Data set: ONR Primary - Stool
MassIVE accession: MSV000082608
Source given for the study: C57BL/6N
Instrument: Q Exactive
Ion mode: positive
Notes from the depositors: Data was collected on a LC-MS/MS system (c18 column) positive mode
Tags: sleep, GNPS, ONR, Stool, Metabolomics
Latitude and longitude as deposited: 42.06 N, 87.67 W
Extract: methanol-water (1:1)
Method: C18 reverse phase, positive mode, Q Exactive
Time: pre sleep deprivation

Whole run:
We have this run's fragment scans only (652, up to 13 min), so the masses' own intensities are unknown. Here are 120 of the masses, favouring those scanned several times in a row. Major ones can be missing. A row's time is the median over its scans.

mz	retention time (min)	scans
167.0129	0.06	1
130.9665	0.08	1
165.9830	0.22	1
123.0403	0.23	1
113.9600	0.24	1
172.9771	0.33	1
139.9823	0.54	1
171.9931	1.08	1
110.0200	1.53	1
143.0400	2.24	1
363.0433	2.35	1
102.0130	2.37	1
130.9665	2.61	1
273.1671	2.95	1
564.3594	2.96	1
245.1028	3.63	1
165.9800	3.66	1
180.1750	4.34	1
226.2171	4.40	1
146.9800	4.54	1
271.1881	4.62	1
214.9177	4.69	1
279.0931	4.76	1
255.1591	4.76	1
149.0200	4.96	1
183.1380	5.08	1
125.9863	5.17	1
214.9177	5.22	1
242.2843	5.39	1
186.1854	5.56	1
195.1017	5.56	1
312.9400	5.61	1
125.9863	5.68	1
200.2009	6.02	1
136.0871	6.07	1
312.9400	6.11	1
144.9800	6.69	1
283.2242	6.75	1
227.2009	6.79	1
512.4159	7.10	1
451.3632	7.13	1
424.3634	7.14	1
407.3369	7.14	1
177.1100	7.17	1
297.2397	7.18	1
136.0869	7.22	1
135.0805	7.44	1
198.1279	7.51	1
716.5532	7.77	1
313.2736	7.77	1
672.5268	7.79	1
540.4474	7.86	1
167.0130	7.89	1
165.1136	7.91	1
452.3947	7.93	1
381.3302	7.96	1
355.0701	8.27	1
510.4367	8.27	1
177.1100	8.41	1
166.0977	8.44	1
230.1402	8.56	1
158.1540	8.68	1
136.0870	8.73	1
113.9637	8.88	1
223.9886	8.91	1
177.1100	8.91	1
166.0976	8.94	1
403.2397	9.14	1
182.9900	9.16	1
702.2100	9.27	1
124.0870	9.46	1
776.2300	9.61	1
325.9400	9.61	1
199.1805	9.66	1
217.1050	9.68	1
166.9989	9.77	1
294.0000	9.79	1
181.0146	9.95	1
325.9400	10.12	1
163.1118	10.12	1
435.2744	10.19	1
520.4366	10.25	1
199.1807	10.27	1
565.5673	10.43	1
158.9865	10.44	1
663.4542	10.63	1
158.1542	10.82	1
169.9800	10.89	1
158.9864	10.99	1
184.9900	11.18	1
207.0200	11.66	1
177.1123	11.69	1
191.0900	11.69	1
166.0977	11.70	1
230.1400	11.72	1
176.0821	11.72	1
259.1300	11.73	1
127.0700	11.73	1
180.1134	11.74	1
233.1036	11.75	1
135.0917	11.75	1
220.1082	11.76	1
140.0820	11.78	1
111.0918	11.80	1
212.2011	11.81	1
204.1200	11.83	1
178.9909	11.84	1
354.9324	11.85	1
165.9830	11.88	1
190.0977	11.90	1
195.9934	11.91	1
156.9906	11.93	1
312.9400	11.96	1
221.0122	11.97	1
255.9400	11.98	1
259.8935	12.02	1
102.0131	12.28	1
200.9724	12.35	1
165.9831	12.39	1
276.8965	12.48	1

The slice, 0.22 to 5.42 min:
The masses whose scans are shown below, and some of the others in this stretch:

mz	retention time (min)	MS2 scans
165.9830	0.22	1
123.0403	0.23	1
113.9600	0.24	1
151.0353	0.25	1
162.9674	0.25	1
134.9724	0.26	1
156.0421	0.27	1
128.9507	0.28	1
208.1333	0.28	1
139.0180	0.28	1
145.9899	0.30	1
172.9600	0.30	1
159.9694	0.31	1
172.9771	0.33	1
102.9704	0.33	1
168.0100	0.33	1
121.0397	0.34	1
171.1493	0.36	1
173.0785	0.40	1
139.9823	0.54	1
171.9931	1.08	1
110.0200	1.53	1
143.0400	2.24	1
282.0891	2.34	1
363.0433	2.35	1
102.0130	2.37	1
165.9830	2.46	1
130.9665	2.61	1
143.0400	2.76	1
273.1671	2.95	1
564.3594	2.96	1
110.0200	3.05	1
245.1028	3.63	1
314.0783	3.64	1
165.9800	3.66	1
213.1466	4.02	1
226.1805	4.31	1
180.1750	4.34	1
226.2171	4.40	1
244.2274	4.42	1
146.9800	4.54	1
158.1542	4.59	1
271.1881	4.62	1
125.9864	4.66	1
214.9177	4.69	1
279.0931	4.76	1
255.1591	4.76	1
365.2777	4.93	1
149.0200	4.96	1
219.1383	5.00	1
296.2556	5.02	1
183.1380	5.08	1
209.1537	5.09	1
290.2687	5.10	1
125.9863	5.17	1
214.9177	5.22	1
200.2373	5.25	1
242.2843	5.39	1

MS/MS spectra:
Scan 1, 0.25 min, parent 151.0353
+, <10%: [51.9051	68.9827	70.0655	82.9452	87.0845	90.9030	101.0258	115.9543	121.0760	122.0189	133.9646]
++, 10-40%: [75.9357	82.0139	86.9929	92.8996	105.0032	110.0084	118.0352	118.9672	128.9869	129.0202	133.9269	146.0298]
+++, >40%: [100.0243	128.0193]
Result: Reads as magnesium adduct ion (MgC5H7N2O2+). A better scan would help confirm this.

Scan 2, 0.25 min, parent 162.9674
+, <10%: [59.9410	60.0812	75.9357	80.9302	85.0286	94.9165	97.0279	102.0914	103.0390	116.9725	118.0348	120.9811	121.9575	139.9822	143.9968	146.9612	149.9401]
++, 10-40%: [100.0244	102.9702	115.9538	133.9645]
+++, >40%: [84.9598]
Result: Likely inorganic or metal-containing ion.

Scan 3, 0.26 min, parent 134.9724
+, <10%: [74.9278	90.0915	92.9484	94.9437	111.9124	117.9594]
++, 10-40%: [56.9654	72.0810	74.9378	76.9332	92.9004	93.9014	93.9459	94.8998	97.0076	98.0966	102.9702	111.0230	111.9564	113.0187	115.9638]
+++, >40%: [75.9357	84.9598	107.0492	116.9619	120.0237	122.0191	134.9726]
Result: Likely inorganic or metal-containing ion.

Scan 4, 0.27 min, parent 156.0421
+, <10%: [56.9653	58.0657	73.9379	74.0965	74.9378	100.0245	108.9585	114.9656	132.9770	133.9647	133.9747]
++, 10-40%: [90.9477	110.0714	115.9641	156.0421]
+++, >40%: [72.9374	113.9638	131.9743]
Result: Likely inorganic or metal-containing ion. A better scan would help confirm this.

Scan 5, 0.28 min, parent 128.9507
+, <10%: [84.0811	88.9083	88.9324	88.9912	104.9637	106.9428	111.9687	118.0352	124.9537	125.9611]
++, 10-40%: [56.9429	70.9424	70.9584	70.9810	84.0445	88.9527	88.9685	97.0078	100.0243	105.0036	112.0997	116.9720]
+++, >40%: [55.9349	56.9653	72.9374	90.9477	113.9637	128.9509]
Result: Likely inorganic or metal-containing ion.

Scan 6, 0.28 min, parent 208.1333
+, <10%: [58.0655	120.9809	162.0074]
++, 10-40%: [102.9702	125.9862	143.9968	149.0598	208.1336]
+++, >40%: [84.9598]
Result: Best ion formula, uncertain: C12H18NO2+. Some main peaks are unassigned, so the spectrum may be mixed.

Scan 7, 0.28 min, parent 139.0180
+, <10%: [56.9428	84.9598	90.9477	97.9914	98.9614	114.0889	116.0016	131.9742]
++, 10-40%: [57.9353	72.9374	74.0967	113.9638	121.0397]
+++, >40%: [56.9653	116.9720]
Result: Likely inorganic or metal-containing ion.

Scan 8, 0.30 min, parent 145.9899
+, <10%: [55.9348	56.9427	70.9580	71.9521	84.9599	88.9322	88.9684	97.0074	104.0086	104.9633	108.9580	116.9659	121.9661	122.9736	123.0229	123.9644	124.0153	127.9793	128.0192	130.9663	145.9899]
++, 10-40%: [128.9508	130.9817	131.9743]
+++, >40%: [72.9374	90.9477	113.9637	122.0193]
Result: Likely inorganic or metal-containing ion.

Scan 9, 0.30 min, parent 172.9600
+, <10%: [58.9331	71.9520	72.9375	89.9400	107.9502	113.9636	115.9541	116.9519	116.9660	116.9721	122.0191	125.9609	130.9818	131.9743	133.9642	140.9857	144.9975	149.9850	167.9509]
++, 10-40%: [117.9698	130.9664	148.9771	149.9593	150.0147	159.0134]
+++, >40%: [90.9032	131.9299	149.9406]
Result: Likely inorganic or metal-containing ion.

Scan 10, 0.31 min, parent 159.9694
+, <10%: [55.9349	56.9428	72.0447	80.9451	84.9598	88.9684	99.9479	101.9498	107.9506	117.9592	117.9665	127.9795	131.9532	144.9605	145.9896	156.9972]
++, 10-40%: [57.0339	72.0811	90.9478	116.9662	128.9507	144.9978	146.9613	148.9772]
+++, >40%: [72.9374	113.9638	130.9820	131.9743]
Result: Likely inorganic or metal-containing ion.

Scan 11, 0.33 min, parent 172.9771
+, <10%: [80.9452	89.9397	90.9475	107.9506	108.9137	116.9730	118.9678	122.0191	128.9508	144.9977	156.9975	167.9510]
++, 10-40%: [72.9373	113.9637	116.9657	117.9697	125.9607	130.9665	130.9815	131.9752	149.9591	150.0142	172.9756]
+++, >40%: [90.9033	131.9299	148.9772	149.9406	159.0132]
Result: Likely inorganic or metal-containing ion.

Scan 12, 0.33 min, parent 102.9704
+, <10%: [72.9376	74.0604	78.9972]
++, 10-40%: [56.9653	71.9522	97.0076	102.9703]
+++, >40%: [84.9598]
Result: Likely inorganic or metal-containing ion.

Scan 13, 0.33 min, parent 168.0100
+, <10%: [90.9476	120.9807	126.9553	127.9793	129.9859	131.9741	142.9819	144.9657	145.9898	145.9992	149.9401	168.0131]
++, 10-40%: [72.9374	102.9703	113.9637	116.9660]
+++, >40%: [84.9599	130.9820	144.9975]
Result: Likely inorganic or metal-containing ion.

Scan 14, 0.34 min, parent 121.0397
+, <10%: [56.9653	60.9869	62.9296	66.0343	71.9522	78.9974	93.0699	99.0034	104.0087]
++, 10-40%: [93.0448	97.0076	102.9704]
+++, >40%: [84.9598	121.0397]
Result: The ion is C6H5N2O+.

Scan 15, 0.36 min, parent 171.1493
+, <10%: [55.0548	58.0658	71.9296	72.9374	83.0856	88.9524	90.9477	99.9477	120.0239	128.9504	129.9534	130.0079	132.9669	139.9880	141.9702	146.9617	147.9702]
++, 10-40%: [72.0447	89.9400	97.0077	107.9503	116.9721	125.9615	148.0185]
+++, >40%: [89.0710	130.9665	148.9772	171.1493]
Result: Best ion formula, uncertain: C9H19N2O+. Some main peaks are unassigned, so the spectrum may be mixed.

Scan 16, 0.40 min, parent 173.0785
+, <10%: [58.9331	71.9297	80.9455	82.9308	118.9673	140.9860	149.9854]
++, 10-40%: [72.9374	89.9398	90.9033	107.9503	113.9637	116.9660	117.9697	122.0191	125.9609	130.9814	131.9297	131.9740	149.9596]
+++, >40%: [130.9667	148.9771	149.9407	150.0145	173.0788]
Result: Best ion formula, uncertain: C6H14NaO4+. The call may need more than this one scan. Some main peaks are unassigned, so the spectrum may be mixed.

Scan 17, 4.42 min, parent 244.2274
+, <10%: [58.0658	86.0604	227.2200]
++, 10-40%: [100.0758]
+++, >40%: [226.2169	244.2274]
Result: C14H30NO2+; most likely C14H29NO2 as [M+H]+. No structure assigned.
Assigned peaks: 86.0604 C4H8NO+ | 100.0758 C5H10NO+ | 226.2169 C14H28NO+ | 244.2274 precursor

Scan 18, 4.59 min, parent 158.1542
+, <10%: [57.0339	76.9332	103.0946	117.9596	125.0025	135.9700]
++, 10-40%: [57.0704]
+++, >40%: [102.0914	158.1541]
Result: C9H20NO+; most likely C9H19NO as [M+H]+. No structure assigned.
Assigned peaks: 57.0704 C4H9+ | 102.0914 C5H12NO+ | 158.1541 precursor

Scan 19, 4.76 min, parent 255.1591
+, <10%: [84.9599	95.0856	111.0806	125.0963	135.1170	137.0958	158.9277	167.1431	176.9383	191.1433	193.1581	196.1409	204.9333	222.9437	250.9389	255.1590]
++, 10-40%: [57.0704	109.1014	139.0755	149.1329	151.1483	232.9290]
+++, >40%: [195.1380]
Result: C14H23O4+; most likely C14H22O4 as [M+H]+. No structure assigned.
Assigned peaks: 57.0704 C4H9+ | 95.0856 C7H11+ | 109.1014 C8H13+ | 137.0958 C9H13O+ | 139.0755 C8H11O2+ | 149.1329 C11H17+ | 151.1483 C11H19+ | 167.1431 C11H19O+ | 193.1581 C13H21O+ | 195.1380 C12H19O2+ | 255.1590 precursor

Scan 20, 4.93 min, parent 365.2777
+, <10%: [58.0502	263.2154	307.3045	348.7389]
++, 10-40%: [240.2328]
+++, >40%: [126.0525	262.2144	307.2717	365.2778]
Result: [M+Na]+ of C19H38N2O3: Lauramidopropyl betaine, CCCCCCCCCCCC(=O)NCCC[N+](C)(C)CC(=O)[O-], or an isomer much like it.
Assigned peaks: 126.0525 C4H9NNaO2+ | 240.2328 C15H30NO+ | 262.2144 C15H29NNaO+ | 307.2717 C17H36N2NaO+ | 365.2778 precursor

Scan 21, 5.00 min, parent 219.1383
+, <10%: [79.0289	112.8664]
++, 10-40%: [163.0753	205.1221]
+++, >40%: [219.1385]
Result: The ion is C14H19O2+.
Chance of each structure for C14H18O2 [M+H]+: 2,2,7-trimethyl-5,8-dimethylidene-3,4-dihydrochromen-6-ol, C=c1c(O)c(C)c(=C)c2c1CCC(C)(C)O2, p=8% | 2,2-dimethyl-6-propyl-3H-chromen-4-one, CCCc1ccc2c(c1)C(=O)CC(C)(C)O2, p=4% | something else, p=88%
Assigned peaks: 163.0753 C10H11O2+ | 205.1221 C13H17O2+ | 219.1385 precursor

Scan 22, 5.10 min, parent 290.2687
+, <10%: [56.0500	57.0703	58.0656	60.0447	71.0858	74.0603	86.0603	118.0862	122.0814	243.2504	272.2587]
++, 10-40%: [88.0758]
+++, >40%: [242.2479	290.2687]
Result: The ion is C16H36NO3+.
Assigned peaks: 56.0500 C3H6N+ | 57.0703 C4H9+ | 58.0656 C3H8N+ | 71.0858 C5H11+ | 74.0603 C3H8NO+ | 88.0758 C4H10NO+ | 118.0862 C5H12NO2+ | 122.0814 C4H12NO3+ | 242.2479 C15H32NO+ | 290.2687 precursor

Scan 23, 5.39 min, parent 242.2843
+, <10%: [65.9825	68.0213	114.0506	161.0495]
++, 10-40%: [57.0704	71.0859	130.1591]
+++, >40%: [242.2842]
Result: The ion is C16H36N+.
Assigned peaks: 57.0704 C4H9+ | 71.0859 C5H11+ | 130.1591 C8H20N+ | 242.2842 precursor

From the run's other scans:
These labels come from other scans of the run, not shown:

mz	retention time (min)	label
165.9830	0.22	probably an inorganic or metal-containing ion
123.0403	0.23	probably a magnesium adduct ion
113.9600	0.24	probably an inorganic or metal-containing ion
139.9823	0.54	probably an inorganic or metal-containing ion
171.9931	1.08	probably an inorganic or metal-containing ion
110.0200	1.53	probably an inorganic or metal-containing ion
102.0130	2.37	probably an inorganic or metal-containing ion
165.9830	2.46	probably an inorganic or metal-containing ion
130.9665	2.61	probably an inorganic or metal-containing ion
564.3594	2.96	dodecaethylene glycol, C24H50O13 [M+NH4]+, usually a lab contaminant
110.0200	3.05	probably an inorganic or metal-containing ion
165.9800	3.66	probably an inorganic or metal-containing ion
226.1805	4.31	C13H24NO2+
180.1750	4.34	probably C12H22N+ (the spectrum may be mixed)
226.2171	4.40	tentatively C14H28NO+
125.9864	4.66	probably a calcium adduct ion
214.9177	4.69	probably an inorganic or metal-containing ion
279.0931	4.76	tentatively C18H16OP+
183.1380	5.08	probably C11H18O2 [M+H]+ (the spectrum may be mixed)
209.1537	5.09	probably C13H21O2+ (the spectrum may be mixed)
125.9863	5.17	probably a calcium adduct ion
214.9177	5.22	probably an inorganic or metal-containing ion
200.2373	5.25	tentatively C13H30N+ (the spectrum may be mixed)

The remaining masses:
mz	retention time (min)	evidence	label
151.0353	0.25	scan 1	probably a magnesium adduct ion
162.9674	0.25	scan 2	probably an inorganic or metal-containing ion
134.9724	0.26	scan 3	probably an inorganic or metal-containing ion
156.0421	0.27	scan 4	probably an inorganic or metal-containing ion
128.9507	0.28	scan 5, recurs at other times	probably an inorganic or metal-containing ion (perhaps background, or a peak's tail)
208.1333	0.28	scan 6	tentatively C12H18NO2+ (the spectrum may be mixed)
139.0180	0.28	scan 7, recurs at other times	probably an inorganic or metal-containing ion (perhaps background, or a peak's tail)
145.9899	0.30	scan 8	probably an inorganic or metal-containing ion
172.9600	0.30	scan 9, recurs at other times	probably an inorganic or metal-containing ion (perhaps background, or a peak's tail)
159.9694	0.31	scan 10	probably an inorganic or metal-containing ion
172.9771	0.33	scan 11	probably an inorganic or metal-containing ion
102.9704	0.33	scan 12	probably an inorganic or metal-containing ion
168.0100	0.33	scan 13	probably an inorganic or metal-containing ion
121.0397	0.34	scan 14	probably C6H5N2O+
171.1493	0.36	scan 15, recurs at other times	tentatively C9H19N2O+ (the spectrum may be mixed) (perhaps background, or a peak's tail)
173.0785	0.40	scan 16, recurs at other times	tentatively C6H14NaO4+ (the spectrum may be mixed) (perhaps background, or a peak's tail)
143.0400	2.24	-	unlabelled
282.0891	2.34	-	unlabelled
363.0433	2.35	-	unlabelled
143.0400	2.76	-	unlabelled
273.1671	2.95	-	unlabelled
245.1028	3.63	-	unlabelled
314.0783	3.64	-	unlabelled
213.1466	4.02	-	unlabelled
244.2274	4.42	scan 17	probably C14H29NO2 [M+H]+
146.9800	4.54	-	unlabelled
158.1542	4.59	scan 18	probably C9H19NO [M+H]+
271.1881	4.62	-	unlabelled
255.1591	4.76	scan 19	probably C14H22O4 [M+H]+
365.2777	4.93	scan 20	Lauramidopropyl betaine or an isomer, C19H38N2O3 [M+Na]+, usually a lab contaminant
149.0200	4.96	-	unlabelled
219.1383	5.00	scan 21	C14H19O2+
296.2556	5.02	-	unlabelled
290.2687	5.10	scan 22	C16H36NO3+
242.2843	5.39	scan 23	C16H36N+